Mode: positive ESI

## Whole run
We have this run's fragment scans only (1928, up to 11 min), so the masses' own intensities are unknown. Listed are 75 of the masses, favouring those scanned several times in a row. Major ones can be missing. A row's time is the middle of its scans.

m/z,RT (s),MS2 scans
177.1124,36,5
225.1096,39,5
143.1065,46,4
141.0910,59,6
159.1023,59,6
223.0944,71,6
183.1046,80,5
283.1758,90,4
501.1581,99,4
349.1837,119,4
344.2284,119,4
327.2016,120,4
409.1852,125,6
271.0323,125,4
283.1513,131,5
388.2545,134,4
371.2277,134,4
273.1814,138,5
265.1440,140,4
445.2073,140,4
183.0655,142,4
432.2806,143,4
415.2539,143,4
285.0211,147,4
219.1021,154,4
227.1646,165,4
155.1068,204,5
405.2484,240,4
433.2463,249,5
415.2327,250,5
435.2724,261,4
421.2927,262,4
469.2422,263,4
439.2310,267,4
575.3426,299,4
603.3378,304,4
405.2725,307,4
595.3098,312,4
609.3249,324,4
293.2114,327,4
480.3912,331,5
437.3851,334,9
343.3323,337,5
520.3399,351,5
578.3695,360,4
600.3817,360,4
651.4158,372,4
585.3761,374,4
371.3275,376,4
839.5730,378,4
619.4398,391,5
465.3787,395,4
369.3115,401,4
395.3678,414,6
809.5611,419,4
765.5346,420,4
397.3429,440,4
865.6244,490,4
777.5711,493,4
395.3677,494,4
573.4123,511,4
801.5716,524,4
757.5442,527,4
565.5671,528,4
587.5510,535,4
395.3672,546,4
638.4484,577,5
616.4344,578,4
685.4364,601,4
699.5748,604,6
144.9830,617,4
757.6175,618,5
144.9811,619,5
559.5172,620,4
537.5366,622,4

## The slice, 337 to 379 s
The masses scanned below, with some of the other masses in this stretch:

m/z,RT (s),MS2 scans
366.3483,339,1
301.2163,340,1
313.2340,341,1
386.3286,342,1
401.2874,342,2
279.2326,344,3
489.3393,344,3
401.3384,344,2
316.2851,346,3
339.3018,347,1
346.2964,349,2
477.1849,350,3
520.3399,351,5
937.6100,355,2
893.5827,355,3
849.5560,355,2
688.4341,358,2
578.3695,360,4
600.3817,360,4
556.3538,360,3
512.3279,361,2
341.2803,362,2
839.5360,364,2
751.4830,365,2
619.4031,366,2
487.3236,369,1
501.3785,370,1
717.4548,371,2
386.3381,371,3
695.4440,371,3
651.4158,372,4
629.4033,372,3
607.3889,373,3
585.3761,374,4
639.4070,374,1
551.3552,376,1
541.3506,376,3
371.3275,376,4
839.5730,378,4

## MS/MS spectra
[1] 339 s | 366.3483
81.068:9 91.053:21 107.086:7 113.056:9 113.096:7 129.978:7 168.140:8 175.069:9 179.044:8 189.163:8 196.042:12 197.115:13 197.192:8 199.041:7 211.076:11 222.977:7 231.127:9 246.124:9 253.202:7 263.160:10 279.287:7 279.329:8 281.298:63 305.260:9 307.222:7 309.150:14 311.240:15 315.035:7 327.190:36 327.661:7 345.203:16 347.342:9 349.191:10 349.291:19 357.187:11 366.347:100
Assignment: Tentative composition C22H44N3O+. Another ion of the same compound would help confirm this.

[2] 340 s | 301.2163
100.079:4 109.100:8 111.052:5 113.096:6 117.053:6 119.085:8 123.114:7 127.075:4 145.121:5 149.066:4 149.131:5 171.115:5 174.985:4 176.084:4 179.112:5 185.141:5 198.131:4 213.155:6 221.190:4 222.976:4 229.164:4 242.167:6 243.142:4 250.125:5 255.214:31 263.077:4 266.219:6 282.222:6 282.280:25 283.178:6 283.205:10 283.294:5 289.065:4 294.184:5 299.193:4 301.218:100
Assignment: Ion formula C20H29O2+; adduct and structure open.

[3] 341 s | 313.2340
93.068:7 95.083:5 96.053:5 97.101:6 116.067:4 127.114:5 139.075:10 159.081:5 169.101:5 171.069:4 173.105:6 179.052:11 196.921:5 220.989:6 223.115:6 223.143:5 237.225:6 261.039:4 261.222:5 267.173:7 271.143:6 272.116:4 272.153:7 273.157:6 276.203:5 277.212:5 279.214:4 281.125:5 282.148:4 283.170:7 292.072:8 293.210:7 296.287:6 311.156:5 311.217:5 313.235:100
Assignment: Tentative composition C16H34NaO4+. Another ion of the same compound would help confirm this.

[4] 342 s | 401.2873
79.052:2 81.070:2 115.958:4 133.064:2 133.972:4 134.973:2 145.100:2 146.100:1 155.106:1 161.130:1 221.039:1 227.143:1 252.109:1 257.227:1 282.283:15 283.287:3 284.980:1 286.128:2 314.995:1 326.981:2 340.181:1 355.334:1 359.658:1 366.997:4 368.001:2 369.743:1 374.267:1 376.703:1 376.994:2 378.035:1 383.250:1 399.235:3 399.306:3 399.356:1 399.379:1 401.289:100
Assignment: Tentative composition C20H42NaO6+. Another ion of the same compound would help confirm this.

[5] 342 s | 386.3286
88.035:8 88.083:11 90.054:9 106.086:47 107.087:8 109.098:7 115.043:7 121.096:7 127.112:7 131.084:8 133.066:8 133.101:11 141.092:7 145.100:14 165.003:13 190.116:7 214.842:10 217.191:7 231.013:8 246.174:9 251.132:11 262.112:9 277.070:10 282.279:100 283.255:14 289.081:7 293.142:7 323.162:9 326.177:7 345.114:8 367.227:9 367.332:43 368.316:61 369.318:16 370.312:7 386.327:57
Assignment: Ion formula C22H44NO4+; adduct and structure open. This scan alone may not settle the call. Estimated probability 0.95.
Peak formulas, by exact mass: m/z 386.327 C22H44NO4+ precursor | m/z 368.316 C22H42NO3+ (H2O lost) | m/z 282.279 C18H36NO+ (C4H8O3 lost) | m/z 141.092 C8H13O2+ | m/z 133.101 C10H13+ | m/z 133.066 C9H9O+ | m/z 127.112 C8H15O+ | m/z 106.086 C4H12NO2+ | m/z 90.054 C3H8NO2+

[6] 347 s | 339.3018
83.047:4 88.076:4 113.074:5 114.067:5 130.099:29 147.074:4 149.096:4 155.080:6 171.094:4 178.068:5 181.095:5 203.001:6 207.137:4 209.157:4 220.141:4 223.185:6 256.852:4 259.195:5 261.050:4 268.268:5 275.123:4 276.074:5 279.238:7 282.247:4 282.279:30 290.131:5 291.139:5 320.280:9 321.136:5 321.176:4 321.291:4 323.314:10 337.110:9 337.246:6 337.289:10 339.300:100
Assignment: Precursor loses H2O to 321.291. Fragments with one fitting formula: 88.076 C4H10NO+. No confident formula. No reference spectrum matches.

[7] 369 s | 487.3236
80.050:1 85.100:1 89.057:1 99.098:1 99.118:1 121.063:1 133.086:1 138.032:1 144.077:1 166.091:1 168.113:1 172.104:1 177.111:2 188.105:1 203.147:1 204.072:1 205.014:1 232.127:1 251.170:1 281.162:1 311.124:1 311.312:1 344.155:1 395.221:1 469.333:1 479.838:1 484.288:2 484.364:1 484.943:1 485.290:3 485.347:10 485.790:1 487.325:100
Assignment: Tentative composition C24H48NaO8+. Another ion of the same compound would help confirm this.

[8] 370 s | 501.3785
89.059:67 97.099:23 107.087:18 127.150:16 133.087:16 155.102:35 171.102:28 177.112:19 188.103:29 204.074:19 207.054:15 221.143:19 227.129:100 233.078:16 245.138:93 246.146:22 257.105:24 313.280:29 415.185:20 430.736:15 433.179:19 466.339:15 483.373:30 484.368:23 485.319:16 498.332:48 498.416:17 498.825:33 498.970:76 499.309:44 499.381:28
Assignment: Tentative composition C28H53O7+.

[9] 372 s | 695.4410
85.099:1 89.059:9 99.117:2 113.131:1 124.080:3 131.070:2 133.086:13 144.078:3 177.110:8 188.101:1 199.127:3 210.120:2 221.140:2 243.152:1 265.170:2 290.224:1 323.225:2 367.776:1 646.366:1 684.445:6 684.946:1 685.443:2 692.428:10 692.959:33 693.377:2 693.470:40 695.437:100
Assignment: Fragments with one fitting formula: 133.086 C6H13O3+, 89.059 C4H9O2+. Commonly read as 133.086 (polyethylene glycol unit), 89.059 (polyethylene glycol unit), though other structures fit. No confident formula. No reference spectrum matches.

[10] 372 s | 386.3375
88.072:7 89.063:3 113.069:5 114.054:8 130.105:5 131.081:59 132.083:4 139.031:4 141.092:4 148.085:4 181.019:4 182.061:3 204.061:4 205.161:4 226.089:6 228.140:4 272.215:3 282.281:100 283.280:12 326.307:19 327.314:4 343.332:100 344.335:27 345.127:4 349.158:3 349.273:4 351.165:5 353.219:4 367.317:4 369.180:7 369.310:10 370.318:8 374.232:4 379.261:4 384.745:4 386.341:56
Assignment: Precursor loses HNCO to 343.332. Fragments with one fitting formula: 131.081 C5H11N2O2+, 114.054 C5H8NO2+. No confident formula. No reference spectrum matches.

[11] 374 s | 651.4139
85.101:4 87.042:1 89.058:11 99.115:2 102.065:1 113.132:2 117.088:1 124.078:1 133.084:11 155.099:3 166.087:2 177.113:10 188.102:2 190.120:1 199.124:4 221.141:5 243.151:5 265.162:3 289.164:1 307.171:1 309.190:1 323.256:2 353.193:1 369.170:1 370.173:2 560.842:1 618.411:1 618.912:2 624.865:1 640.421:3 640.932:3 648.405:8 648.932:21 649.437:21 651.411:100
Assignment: Fragments with one fitting formula: 166.087 C9H12NO2+, 113.132 C8H17+, 85.101 C6H13+. No confident formula. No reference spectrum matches.

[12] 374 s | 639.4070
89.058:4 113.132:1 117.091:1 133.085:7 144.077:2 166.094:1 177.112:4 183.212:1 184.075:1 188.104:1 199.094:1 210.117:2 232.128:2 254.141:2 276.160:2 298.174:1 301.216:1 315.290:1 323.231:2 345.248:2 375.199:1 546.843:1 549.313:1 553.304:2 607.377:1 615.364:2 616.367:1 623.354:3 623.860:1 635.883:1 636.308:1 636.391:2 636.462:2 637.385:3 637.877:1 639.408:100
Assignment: Tentative composition C33H60NaO10+. This scan alone may not settle the call.

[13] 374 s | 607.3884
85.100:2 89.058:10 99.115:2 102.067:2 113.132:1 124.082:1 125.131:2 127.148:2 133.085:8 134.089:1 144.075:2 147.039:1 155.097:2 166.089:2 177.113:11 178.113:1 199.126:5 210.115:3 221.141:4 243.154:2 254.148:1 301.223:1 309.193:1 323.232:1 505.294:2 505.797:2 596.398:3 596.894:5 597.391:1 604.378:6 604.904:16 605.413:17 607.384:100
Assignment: Fragments with one fitting formula: 127.148 C9H19+, 113.132 C8H17+. No confident formula. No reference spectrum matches.

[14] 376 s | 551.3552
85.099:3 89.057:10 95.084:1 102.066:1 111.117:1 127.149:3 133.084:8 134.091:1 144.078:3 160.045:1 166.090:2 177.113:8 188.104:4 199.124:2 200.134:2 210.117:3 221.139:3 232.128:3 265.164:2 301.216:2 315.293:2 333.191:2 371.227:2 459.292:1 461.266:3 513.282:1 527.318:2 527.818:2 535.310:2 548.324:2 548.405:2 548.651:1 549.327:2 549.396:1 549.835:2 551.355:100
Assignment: Ion formula C29H52NaO8+; adduct and structure open. Another ion of the same compound would help confirm this.

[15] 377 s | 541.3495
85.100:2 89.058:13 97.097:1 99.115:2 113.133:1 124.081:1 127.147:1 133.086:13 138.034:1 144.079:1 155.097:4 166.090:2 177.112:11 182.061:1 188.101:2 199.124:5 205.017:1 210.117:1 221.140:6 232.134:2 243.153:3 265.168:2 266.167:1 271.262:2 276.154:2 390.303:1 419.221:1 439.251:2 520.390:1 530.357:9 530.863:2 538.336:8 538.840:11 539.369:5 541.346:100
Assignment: Fragments with one fitting formula: 133.086 C6H13O3+, 113.133 C8H17+. Commonly read as 133.086 (polyethylene glycol unit), though other structures fit. No confident formula. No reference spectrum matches.

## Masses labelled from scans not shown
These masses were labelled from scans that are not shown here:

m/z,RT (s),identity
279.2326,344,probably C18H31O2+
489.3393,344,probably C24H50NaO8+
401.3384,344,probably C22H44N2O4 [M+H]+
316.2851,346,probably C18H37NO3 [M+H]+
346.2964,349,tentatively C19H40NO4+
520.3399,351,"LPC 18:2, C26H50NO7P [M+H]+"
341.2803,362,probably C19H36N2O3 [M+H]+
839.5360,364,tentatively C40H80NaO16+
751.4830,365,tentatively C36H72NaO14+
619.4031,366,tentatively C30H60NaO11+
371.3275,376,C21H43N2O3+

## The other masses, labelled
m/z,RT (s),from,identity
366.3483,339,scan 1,tentatively C22H44N3O+
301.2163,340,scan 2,probably C20H29O2+
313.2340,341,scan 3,tentatively C16H34NaO4+
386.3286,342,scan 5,probably C22H44NO4+
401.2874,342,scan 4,tentatively C20H42NaO6+
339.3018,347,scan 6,no label
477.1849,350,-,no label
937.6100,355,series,"probably an ethoxylated polymer, one of a series with steps of C2H4O"
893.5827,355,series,"probably an ethoxylated polymer, one of a series with steps of C2H4O"
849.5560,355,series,"probably an ethoxylated polymer, one of a series with steps of C2H4O"
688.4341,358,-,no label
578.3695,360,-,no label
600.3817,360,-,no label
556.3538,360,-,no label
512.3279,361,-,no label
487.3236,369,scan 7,tentatively C24H48NaO8+
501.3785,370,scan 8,tentatively C28H53O7+
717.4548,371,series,"probably an ethoxylated polymer, one of a series with steps of C2H4O"
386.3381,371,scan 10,no label
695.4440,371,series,"probably an ethoxylated polymer, one of a series with steps of C2H4O"
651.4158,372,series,"probably an ethoxylated polymer, one of a series with steps of C2H4O"
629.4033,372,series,"probably an ethoxylated polymer, one of a series with steps of C2H4O"
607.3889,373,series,"probably an ethoxylated polymer, one of a series with steps of C2H4O"
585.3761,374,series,"probably an ethoxylated polymer, one of a series with steps of C2H4O"
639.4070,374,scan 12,tentatively C33H60NaO10+
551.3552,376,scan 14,probably C29H52NaO8+
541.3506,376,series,"probably an ethoxylated polymer, one of a series with steps of C2H4O"
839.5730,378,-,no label